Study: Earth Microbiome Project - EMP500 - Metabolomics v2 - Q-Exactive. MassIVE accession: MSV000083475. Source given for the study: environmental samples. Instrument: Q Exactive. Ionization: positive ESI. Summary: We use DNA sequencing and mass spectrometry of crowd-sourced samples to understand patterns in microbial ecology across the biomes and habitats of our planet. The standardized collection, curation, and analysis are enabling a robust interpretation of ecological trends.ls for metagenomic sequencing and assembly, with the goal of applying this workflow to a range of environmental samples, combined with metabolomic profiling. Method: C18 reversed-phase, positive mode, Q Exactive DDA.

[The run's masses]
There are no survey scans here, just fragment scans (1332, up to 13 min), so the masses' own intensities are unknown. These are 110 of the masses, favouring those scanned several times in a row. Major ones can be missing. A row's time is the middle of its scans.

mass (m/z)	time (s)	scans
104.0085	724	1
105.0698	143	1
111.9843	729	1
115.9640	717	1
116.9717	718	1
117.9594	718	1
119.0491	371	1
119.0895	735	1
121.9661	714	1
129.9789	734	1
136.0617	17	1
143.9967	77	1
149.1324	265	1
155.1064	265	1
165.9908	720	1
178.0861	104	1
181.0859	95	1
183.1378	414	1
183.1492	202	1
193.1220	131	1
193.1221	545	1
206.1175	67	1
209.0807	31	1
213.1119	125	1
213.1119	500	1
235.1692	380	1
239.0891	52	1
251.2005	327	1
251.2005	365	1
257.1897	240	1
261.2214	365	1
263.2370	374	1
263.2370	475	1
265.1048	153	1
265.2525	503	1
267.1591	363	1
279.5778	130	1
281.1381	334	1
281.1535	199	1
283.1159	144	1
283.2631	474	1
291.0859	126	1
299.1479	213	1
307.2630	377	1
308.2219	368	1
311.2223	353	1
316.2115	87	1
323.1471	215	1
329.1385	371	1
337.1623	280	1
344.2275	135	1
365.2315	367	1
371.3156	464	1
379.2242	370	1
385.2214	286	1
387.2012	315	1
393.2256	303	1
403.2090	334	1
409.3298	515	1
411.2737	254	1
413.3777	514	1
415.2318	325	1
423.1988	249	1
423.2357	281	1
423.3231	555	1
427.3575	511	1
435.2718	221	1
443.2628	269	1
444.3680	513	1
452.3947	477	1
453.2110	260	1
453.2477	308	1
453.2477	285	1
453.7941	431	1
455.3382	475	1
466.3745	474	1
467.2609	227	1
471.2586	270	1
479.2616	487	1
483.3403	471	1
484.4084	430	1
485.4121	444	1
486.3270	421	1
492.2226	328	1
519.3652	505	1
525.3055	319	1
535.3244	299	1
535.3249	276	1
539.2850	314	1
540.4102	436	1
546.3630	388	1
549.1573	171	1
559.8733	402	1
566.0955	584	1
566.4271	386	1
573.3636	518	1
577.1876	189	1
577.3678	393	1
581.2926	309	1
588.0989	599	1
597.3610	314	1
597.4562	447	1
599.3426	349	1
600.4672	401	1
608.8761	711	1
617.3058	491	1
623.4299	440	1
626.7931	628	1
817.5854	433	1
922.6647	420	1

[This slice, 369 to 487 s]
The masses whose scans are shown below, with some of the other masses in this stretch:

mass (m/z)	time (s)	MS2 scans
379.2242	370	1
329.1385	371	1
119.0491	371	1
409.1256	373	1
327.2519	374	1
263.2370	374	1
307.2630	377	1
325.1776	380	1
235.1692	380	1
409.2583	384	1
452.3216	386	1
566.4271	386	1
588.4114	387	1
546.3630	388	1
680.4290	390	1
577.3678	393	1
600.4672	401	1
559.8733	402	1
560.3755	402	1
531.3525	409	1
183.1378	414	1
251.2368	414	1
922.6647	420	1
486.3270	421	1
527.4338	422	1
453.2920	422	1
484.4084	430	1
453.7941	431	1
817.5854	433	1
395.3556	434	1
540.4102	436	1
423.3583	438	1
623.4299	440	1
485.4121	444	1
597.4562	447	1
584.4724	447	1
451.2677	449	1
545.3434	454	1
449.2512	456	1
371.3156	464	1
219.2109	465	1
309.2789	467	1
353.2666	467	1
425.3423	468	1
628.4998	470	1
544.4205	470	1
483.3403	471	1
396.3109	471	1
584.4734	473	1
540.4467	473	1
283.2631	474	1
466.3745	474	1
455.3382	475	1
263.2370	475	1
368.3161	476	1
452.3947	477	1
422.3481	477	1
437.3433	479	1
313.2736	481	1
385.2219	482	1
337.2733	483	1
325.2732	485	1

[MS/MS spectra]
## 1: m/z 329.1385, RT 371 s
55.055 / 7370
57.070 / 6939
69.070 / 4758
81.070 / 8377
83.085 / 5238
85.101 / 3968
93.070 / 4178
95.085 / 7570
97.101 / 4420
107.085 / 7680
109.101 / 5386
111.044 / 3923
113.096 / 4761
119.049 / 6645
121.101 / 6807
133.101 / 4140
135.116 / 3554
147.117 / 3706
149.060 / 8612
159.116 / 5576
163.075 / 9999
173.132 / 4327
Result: Tentative composition C19H21O5+.
Peak formulas, by exact mass:
  173.132 = C13H17+
  163.075 = C10H11O2+
  159.116 = C12H15+
  149.060 = C9H9O2+
  147.117 = C11H15+
  135.116 = C10H15+
  133.101 = C10H13+
  121.101 = C9H13+
  119.049 = C8H7O+
  113.096 = C7H13O+
  111.044 = C6H7O2+
  109.101 = C8H13+
  107.085 = C8H11+
  97.101 = C7H13+
  95.085 = C7H11+
  93.070 = C7H9+
  85.101 = C6H13+
  83.085 = C6H11+
  81.070 = C6H9+
  69.070 = C5H9+
  57.070 = C4H9+
  55.055 = C4H7+

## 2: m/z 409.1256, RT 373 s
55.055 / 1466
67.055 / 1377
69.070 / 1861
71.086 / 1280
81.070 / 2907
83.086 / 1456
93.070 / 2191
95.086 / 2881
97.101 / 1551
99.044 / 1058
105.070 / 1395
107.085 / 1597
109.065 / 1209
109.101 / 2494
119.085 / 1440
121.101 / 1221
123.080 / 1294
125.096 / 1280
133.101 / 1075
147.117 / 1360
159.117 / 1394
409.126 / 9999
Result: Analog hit: [3-(4-hydroxy-3-methoxybenzoyl)-2,3-dimethyloxiran-2-yl]-(4-hydroxy-3-methoxyphenyl)methanone | COc1cc(C(=O)C2(C)OC2(C)C(=O)c2ccc(O)c(OC)c2)ccc1O | [M+Na]+ | delta +14.0157 | +CH2. Ion C21H22NaO7+, neutral C21H22O7. The link is tentative.
Peak formulas, by exact mass:
  409.126 = C21H22NaO7+ (precursor)
  159.117 = C12H15+
  147.117 = C11H15+
  133.101 = C10H13+
  125.096 = C8H13O+
  123.080 = C8H11O+
  121.101 = C9H13+
  119.085 = C9H11+
  109.101 = C8H13+
  109.065 = C7H9O+
  107.085 = C8H11+
  105.070 = C8H9+
  99.044 = C5H7O2+
  97.101 = C7H13+
  95.086 = C7H11+
  93.070 = C7H9+
  83.086 = C6H11+
  81.070 = C6H9+
  71.086 = C5H11+
  69.070 = C5H9+
  67.055 = C5H7+
  55.055 = C4H7+

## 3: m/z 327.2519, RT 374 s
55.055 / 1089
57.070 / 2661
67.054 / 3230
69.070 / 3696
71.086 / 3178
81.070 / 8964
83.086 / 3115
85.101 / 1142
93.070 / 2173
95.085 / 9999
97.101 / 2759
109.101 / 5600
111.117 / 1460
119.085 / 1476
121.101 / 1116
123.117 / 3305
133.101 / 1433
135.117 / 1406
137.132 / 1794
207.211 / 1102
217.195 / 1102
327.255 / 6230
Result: C19H34O4, [M+H]+: Neodihydroprotolichesterinic acid or an isomer (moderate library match). CC1C(=O)OC(CCCCCCCCCC(C)(C)C)C1C(=O)O Alternative with the same formula: Nephromopsic acid (CCCCCCCCCCCCCC1OC(=O)C(C)C1C(=O)O).
Peak formulas, by exact mass:
  327.255 = C19H35O4+ (precursor)
  217.195 = C16H25+
  207.211 = C15H27+
  137.132 = C10H17+
  135.117 = C10H15+
  133.101 = C10H13+
  123.117 = C9H15+
  121.101 = C9H13+
  119.085 = C9H11+
  111.117 = C8H15+
  109.101 = C8H13+
  97.101 = C7H13+
  95.085 = C7H11+
  93.070 = C7H9+
  83.086 = C6H11+
  81.070 = C6H9+
  71.086 = C5H11+
  69.070 = C5H9+
  67.054 = C5H7+
  57.070 = C4H9+
  55.055 = C4H7+

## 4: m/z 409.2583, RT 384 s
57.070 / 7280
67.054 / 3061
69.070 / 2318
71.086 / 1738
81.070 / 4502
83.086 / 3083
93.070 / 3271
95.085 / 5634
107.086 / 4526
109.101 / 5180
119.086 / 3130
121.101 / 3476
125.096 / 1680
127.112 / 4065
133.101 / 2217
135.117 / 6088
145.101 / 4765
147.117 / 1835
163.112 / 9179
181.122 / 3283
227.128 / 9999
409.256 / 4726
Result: Tentative composition C23H37O6+. This ion alone may not settle the call.
Peak formulas, by exact mass:
  409.256 = C23H37O6+ (precursor)
  227.128 = C12H19O4+
  181.122 = C11H17O2+
  163.112 = C11H15O+
  147.117 = C11H15+
  145.101 = C11H13+
  135.117 = C10H15+
  133.101 = C10H13+
  127.112 = C8H15O+
  125.096 = C8H13O+
  121.101 = C9H13+
  119.086 = C9H11+
  109.101 = C8H13+
  107.086 = C8H11+
  95.085 = C7H11+
  93.070 = C7H9+
  83.086 = C6H11+
  81.070 = C6H9+
  71.086 = C5H11+
  69.070 = C5H9+
  67.054 = C5H7+
  57.070 = C4H9+

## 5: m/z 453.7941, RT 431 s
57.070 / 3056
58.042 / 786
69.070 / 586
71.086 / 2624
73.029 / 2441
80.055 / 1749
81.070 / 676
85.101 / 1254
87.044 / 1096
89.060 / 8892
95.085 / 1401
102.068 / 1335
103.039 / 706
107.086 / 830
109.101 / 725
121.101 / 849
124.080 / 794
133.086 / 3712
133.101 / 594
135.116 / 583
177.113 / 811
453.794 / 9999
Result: Low-mass fragments fit 135.116 C10H15+, 133.101 C10H13+, 133.086 C6H13O3+, 121.101 C9H13+, 109.101 C8H13+, 107.086 C8H11+, 103.039 C4H7O3+, 95.085 C7H11+, 89.060 C4H9O2+, 87.044 C4H7O2+, 85.101 C6H13+, 81.070 C6H9+, 73.029 C3H5O2+, 71.086 C5H11+, 69.070 C5H9+, 57.070 C4H9+. Often a marker: 133.086 (polyethylene glycol unit), 89.060 (polyethylene glycol unit); isomers are possible.

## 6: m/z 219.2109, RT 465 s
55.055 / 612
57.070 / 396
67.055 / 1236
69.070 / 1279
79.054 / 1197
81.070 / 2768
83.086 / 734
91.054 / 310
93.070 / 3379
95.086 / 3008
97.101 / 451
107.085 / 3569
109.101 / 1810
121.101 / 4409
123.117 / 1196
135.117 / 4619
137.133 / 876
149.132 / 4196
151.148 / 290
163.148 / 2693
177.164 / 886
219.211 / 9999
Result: Ion formula C16H27+; adduct and structure open.
Peak formulas, by exact mass:
  219.211 = C16H27+ (precursor)
  177.164 = C13H21+ (loss of C3H6)
  163.148 = C12H19+ (loss of C4H8)
  151.148 = C11H19+ (loss of C5H8)
  149.132 = C11H17+ (loss of C5H10)
  137.133 = C10H17+ (loss of C6H10)
  135.117 = C10H15+ (loss of C6H12)
  123.117 = C9H15+ (loss of C7H12)
  121.101 = C9H13+ (loss of C7H14)
  109.101 = C8H13+
  107.085 = C8H11+
  97.101 = C7H13+
  95.086 = C7H11+
  93.070 = C7H9+
  91.054 = C7H7+
  83.086 = C6H11+
  81.070 = C6H9+
  79.054 = C6H7+
  69.070 = C5H9+
  67.055 = C5H7+
  57.070 = C4H9+
  55.055 = C4H7+

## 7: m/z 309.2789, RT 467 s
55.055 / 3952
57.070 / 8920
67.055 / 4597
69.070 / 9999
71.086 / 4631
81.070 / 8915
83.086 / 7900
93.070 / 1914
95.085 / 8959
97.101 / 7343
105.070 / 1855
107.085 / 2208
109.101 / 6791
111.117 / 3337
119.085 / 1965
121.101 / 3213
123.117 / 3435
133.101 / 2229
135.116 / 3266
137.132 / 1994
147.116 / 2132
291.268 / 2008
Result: Ion formula C20H37O2+; adduct and structure open.
Peak formulas, by exact mass:
  291.268 = C20H35O+ (loss of H2O)
  147.116 = C11H15+
  137.132 = C10H17+
  135.116 = C10H15+
  133.101 = C10H13+
  123.117 = C9H15+
  121.101 = C9H13+
  119.085 = C9H11+
  111.117 = C8H15+
  109.101 = C8H13+
  107.085 = C8H11+
  105.070 = C8H9+
  97.101 = C7H13+
  95.085 = C7H11+
  93.070 = C7H9+
  83.086 = C6H11+
  81.070 = C6H9+
  71.086 = C5H11+
  69.070 = C5H9+
  67.055 = C5H7+
  57.070 = C4H9+
  55.055 = C4H7+

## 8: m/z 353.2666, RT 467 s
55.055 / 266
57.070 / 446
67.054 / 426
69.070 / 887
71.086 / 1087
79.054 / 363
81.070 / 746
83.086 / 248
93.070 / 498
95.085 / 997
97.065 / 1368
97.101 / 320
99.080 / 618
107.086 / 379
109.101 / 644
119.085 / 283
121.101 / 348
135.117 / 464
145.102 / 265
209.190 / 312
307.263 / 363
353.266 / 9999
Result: Ion formula C21H37O4+; adduct and structure open.
Peak formulas, by exact mass:
  353.266 = C21H37O4+ (precursor)
  307.263 = C20H35O2+ (loss of CH2O2)
  209.190 = C14H25O+
  145.102 = C11H13+
  135.117 = C10H15+
  121.101 = C9H13+
  119.085 = C9H11+
  109.101 = C8H13+
  107.086 = C8H11+
  99.080 = C6H11O+
  97.101 = C7H13+
  97.065 = C6H9O+
  95.085 = C7H11+
  93.070 = C7H9+
  83.086 = C6H11+
  81.070 = C6H9+
  79.054 = C6H7+
  71.086 = C5H11+
  69.070 = C5H9+
  67.054 = C5H7+
  57.070 = C4H9+
  55.055 = C4H7+

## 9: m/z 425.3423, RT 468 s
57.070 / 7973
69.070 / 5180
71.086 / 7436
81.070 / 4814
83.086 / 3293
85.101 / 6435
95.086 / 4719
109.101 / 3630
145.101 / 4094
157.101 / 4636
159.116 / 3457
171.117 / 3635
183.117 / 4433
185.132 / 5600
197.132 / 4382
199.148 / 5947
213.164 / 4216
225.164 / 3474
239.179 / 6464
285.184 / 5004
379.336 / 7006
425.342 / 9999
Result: Ion formula C29H45O2+; adduct and structure open.
Peak formulas, by exact mass:
  425.342 = C29H45O2+ (precursor)
  379.336 = C28H43+ (loss of CH2O2)
  285.184 = C19H25O2+
  239.179 = C18H23+
  225.164 = C17H21+
  213.164 = C16H21+
  199.148 = C15H19+
  197.132 = C15H17+
  185.132 = C14H17+
  183.117 = C14H15+
  171.117 = C13H15+
  159.116 = C12H15+
  157.101 = C12H13+
  145.101 = C11H13+
  109.101 = C8H13+
  95.086 = C7H11+
  85.101 = C6H13+
  83.086 = C6H11+
  81.070 = C6H9+
  71.086 = C5H11+
  69.070 = C5H9+
  57.070 = C4H9+

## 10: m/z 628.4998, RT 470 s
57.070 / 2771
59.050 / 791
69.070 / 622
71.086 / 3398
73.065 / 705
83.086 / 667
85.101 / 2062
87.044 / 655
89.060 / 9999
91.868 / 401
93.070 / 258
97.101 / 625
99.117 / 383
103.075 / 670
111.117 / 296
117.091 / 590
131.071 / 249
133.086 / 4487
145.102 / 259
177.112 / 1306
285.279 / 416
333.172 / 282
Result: Level 3: related to the [M+NH4]+ ion of Polidocanol, CCCCCCCCCCCCOCCOCCOCCOCCOCCOCCOCCOCCOCCO, with +C2H4 (+28.0313 Da). So [M+NH4]+ of C32H66O10. Likely change: C2H4 more (chain two carbons longer, or two methyls). Treat the relationship as a lead only.
Peak formulas, by exact mass:
  285.279 = C18H37O2+
  177.112 = C8H17O4+
  133.086 = C6H13O3+
  131.071 = C6H11O3+
  117.091 = C6H13O2+
  111.117 = C8H15+
  99.117 = C7H15+
  97.101 = C7H13+
  89.060 = C4H9O2+
  87.044 = C4H7O2+
  85.101 = C6H13+
  83.086 = C6H11+
  73.065 = C4H9O+
  71.086 = C5H11+
  69.070 = C5H9+
  57.070 = C4H9+

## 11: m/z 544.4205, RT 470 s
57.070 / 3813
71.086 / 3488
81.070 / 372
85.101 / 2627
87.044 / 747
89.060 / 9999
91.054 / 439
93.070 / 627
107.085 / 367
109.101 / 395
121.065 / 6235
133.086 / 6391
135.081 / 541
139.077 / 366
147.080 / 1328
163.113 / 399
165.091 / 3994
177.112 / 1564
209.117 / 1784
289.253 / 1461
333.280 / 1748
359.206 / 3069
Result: Ion C30H58NO7+, likely [M+NH4]+ of C30H54O7; structure open. Class: Benzene and substituted derivatives.
Peak formulas, by exact mass:
  359.206 = C18H31O7+
  289.253 = C20H33O+
  209.117 = C12H17O3+
  165.091 = C10H13O2+
  147.080 = C10H11O+
  135.081 = C9H11O+
  121.065 = C8H9O+
  93.070 = C7H9+
  91.054 = C7H7+
  87.044 = C4H7O2+
  85.101 = C6H13+
  71.086 = C5H11+
  57.070 = C4H9+

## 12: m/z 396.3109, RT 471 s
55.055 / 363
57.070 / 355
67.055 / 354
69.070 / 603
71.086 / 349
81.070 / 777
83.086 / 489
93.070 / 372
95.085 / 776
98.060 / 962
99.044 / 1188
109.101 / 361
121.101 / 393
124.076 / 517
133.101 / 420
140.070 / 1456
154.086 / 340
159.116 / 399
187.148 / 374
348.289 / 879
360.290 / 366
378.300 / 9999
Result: Ion formula C23H42NO4+; adduct and structure open.
Peak formulas, by exact mass:
  378.300 = C23H40NO3+ (loss of H2O)
  348.289 = C22H38NO2+ (loss of CH4O2)
  140.070 = C7H10NO2+
  133.101 = C10H13+
  124.076 = C7H10NO+
  99.044 = C5H7O2+
  98.060 = C5H8NO+
  95.085 = C7H11+
  83.086 = C6H11+
  81.070 = C6H9+
  69.070 = C5H9+

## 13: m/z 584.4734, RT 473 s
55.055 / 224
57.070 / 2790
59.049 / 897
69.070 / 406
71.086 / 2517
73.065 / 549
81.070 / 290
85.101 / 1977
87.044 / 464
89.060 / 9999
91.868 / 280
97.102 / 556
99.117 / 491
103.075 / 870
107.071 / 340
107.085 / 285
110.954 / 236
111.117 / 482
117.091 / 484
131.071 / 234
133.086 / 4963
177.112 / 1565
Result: Ion C30H66NO9+, likely [M+NH4]+ of C30H62O9; structure open.
Peak formulas, by exact mass:
  177.112 = C8H17O4+
  133.086 = C6H13O3+
  117.091 = C6H13O2+
  111.117 = C8H15+
  103.075 = C5H11O2+
  99.117 = C7H15+
  97.102 = C7H13+
  89.060 = C4H9O2+
  87.044 = C4H7O2+
  85.101 = C6H13+
  73.065 = C4H9O+
  71.086 = C5H11+
  69.070 = C5H9+
  59.049 = C3H7O+
  57.070 = C4H9+
Possible structures for C30H62O9 [M+NH4]+ (probability):
  CCCCCCCCCCCCCCOCCOCCOCCOCCOCCOCCOCCOCCO (50%)
  something else (50%)

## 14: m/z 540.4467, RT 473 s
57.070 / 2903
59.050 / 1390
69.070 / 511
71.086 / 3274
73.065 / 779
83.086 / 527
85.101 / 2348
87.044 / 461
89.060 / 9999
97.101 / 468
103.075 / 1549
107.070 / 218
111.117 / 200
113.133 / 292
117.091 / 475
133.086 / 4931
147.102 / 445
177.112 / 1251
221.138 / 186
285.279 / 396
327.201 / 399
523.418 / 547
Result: Ion C28H62NO8+, likely [M+NH4]+ of C28H58O8; structure open. Class: Organooxygen compounds.
Peak formulas, by exact mass:
  147.102 = C7H15O3+
  117.091 = C6H13O2+
  103.075 = C5H11O2+
  97.101 = C7H13+
  87.044 = C4H7O2+
  85.101 = C6H13+
  83.086 = C6H11+
  73.065 = C4H9O+
  71.086 = C5H11+
  69.070 = C5H9+
  59.050 = C3H7O+
  57.070 = C4H9+
Possible structures for C28H58O8 [M+NH4]+ (probability):
  CCCCCCCCCCCCCCOCCOCCOCCOCCOCCOCCOCCO (48%)
  something else (52%)

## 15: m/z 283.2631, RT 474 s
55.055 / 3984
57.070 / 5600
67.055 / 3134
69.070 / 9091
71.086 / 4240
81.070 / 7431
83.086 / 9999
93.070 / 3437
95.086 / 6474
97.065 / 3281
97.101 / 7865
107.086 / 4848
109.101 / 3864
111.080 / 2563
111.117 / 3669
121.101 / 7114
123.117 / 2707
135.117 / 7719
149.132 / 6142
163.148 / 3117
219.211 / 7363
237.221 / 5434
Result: Ion formula C18H35O2+; adduct and structure open. Class: Fatty Acyls.
Peak formulas, by exact mass:
  237.221 = C16H29O+ (loss of C2H6O)
  219.211 = C16H27+
  149.132 = C11H17+
  135.117 = C10H15+
  123.117 = C9H15+
  121.101 = C9H13+
  111.117 = C8H15+
  111.080 = C7H11O+
  109.101 = C8H13+
  107.086 = C8H11+
  97.101 = C7H13+
  97.065 = C6H9O+
  95.086 = C7H11+
  93.070 = C7H9+
  83.086 = C6H11+
  81.070 = C6H9+
  71.086 = C5H11+
  69.070 = C5H9+
  67.055 = C5H7+
  57.070 = C4H9+
  55.055 = C4H7+

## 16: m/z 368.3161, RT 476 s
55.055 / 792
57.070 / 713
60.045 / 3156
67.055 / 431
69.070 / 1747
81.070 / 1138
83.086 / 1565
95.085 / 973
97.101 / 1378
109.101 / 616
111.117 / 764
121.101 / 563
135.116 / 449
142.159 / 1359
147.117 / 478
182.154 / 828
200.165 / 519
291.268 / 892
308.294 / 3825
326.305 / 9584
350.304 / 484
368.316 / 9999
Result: Tentative composition C22H42NO3+.
Peak formulas, by exact mass:
  368.316 = C22H42NO3+ (precursor)
  350.304 = C22H40NO2+ (loss of H2O)
  326.305 = C20H40NO2+ (loss of C2H2O)
  308.294 = C20H38NO+ (loss of C2H4O2)
  291.268 = C20H35O+ (loss of C2H7NO2)
  200.165 = C11H22NO2+
  182.154 = C11H20NO+
  147.117 = C11H15+
  142.159 = C9H20N+
  135.116 = C10H15+
  121.101 = C9H13+
  111.117 = C8H15+
  109.101 = C8H13+
  97.101 = C7H13+
  95.085 = C7H11+
  83.086 = C6H11+
  81.070 = C6H9+
  69.070 = C5H9+
  67.055 = C5H7+
  60.045 = C2H6NO+
  57.070 = C4H9+
  55.055 = C4H7+

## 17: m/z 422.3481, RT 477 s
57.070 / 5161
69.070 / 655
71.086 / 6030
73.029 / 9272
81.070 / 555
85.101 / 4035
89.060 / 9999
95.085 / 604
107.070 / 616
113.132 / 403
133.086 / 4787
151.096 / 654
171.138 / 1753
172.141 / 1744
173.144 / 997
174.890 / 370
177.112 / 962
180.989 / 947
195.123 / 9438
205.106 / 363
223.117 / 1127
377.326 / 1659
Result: Ion C22H48NO6+, likely [M+NH4]+ of C22H44O6; structure open.
Peak formulas, by exact mass:
  377.326 = C21H45O5+ (loss of CH3NO)
  223.117 = C9H19O6+
  195.123 = C8H19O5+
  171.138 = C10H19O2+
  151.096 = C6H15O4+
  113.132 = C8H17+
  107.070 = C4H11O3+
  95.085 = C7H11+
  85.101 = C6H13+
  81.070 = C6H9+
  73.029 = C3H5O2+
  71.086 = C5H11+
  69.070 = C5H9+
  57.070 = C4H9+
Possible structures for C22H44O6 [M+NH4]+ (probability):
  CCCCCCCCCCCCCOCCOCCOCCOCCOC=O (in silico) (20%)
  something else (80%)

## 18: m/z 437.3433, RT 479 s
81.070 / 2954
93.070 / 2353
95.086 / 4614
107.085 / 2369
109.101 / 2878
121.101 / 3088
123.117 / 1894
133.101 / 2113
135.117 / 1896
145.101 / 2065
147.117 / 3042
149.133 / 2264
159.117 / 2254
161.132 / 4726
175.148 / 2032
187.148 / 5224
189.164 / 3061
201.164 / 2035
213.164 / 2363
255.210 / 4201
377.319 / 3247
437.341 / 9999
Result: Ion formula C30H45O2+; adduct and structure open.
Peak formulas, by exact mass:
  437.341 = C30H45O2+ (precursor)
  377.319 = C28H41+ (loss of C2H4O2)
  255.210 = C19H27+
  213.164 = C16H21+
  201.164 = C15H21+
  189.164 = C14H21+
  187.148 = C14H19+
  175.148 = C13H19+
  161.132 = C12H17+
  159.117 = C12H15+
  149.133 = C11H17+
  147.117 = C11H15+
  145.101 = C11H13+
  135.117 = C10H15+
  133.101 = C10H13+
  123.117 = C9H15+
  121.101 = C9H13+
  109.101 = C8H13+
  107.085 = C8H11+
  95.086 = C7H11+
  93.070 = C7H9+
  81.070 = C6H9+

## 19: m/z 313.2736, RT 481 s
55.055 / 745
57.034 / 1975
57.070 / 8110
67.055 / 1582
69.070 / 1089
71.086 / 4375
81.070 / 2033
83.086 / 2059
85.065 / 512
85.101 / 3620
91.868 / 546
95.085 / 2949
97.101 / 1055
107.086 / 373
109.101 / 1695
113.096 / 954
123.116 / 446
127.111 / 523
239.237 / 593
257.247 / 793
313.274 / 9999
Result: Ion formula C19H37O3+; adduct and structure open.
Peak formulas, by exact mass:
  313.274 = C19H37O3+ (precursor)
  257.247 = C16H33O2+ (loss of C3H4O)
  239.237 = C16H31O+ (loss of C3H6O2)
  127.111 = C8H15O+
  123.116 = C9H15+
  113.096 = C7H13O+
  109.101 = C8H13+
  107.086 = C8H11+
  97.101 = C7H13+
  95.085 = C7H11+
  85.101 = C6H13+
  85.065 = C5H9O+
  83.086 = C6H11+
  81.070 = C6H9+
  71.086 = C5H11+
  69.070 = C5H9+
  67.055 = C5H7+
  57.070 = C4H9+
  57.034 = C3H5O+
  55.055 = C4H7+

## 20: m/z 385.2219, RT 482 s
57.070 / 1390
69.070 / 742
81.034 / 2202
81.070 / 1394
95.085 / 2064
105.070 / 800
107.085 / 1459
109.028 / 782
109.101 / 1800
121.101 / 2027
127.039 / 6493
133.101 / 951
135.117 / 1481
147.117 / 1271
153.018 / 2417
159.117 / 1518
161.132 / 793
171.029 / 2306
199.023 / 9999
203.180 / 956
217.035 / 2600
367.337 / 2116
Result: Ion C20H33O7+, likely [M+H]+ of C20H32O7; structure open.
Peak formulas, by exact mass:
  217.035 = C8H9O7+
  203.180 = C15H23+
  199.023 = C8H7O6+
  171.029 = C7H7O5+
  161.132 = C12H17+
  159.117 = C12H15+
  153.018 = C7H5O4+
  147.117 = C11H15+
  135.117 = C10H15+
  133.101 = C10H13+
  127.039 = C6H7O3+
  121.101 = C9H13+
  109.101 = C8H13+
  109.028 = C6H5O2+
  107.085 = C8H11+
  105.070 = C8H9+
  95.085 = C7H11+
  81.070 = C6H9+
  81.034 = C5H5O+
  69.070 = C5H9+
  57.070 = C4H9+

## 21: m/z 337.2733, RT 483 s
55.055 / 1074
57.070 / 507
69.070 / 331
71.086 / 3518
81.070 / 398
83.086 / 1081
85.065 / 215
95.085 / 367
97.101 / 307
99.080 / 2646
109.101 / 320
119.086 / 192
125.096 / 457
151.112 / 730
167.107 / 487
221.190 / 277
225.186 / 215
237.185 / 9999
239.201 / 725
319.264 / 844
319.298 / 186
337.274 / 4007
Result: Tentative composition C21H37O3+.
Peak formulas, by exact mass:
  337.274 = C21H37O3+ (precursor)
  239.201 = C15H27O2+ (loss of C6H10O)
  237.185 = C15H25O2+
  167.107 = C10H15O2+
  151.112 = C10H15O+
  125.096 = C8H13O+
  99.080 = C6H11O+
  83.086 = C6H11+
  71.086 = C5H11+
  57.070 = C4H9+
  55.055 = C4H7+

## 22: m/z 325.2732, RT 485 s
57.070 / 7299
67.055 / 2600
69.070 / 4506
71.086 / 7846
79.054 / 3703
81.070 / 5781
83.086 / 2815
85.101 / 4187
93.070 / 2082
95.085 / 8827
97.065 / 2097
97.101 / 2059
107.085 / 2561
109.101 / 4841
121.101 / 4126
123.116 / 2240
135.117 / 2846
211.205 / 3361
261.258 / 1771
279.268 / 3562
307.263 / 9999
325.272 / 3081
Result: Level 3: related to the [M+H-H2O]+ ion of 8-hydroxy-8-(3-octyloxiran-2-yl)octanoic acid, CCCCCCCCC1OC1C(O)CCCCCCC(=O)O, with +C2H4 (+28.0313 Da). Ion formula C20H37O3+. Reads as C2H4 more (chain two carbons longer, or two methyls). The link is tentative.
Peak formulas, by exact mass:
  325.272 = C20H37O3+ (precursor)
  307.263 = C20H35O2+ (loss of H2O)
  279.268 = C19H35O+ (loss of CH2O2)
  261.258 = C19H33+ (loss of CH2O2 + H2O)
  135.117 = C10H15+
  123.116 = C9H15+
  121.101 = C9H13+
  109.101 = C8H13+
  107.085 = C8H11+
  97.101 = C7H13+
  97.065 = C6H9O+
  95.085 = C7H11+
  93.070 = C7H9+
  85.101 = C6H13+
  83.086 = C6H11+
  81.070 = C6H9+
  79.054 = C6H7+
  71.086 = C5H11+
  69.070 = C5H9+
  67.055 = C5H7+
  57.070 = C4H9+

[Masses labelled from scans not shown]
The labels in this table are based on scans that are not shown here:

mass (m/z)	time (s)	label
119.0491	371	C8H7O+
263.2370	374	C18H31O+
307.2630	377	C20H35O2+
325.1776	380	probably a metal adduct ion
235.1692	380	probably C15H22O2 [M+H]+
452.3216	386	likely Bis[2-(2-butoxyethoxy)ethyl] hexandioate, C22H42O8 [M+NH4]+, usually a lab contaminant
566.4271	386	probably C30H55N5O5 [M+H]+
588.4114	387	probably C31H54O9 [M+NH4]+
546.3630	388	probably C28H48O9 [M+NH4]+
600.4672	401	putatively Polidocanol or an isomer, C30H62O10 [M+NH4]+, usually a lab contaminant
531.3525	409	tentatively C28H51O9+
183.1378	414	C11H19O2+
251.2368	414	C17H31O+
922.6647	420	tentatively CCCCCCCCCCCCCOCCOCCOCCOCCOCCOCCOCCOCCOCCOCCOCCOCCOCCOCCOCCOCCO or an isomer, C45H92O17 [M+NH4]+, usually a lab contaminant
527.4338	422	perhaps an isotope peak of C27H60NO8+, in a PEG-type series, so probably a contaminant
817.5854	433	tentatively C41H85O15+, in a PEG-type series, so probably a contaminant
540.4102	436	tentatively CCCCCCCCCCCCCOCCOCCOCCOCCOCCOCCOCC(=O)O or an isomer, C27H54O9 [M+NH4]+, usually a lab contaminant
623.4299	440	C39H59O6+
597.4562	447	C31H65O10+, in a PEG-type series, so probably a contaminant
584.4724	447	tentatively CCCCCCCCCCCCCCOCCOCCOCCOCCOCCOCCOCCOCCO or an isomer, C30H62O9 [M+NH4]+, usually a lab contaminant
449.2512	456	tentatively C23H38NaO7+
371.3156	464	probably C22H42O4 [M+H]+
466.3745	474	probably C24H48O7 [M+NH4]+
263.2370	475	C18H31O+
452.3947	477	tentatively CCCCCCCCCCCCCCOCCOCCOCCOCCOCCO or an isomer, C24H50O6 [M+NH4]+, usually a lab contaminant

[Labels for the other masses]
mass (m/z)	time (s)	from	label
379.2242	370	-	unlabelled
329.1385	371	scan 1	tentatively C19H21O5+
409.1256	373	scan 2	probably C21H22O7 [M+Na]+
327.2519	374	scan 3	tentatively Neodihydroprotolichesterinic acid or an isomer, C19H34O4 [M+H]+
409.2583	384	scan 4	tentatively C23H37O6+
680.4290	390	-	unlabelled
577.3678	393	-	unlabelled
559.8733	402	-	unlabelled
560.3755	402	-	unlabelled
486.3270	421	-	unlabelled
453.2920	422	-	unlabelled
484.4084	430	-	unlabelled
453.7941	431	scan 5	unlabelled
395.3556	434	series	likely a PEG-type polymer or detergent, in a series 44.026 Da apart in neutral mass
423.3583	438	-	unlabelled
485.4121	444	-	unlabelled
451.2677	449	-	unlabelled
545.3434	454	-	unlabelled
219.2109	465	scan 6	C16H27+
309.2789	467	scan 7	C20H37O2+
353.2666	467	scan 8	C21H37O4+
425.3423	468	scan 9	C29H45O2+
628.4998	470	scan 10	probably C32H66O10 [M+NH4]+, in a PEG-type series, so probably a contaminant
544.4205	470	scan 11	probably C30H54O7 [M+NH4]+
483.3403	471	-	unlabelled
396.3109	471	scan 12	C23H42NO4+
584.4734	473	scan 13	probably C30H62O9 [M+NH4]+, in a PEG-type series, so probably a contaminant
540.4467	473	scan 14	probably C28H58O8 [M+NH4]+, in a PEG-type series, so probably a contaminant
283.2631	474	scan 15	C18H35O2+
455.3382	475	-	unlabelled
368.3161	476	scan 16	tentatively C22H42NO3+
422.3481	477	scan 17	probably C22H44O6 [M+NH4]+
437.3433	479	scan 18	C30H45O2+
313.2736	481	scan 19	C19H37O3+
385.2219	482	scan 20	probably C20H32O7 [M+H]+
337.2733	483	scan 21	tentatively C21H37O3+
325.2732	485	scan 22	C20H37O3+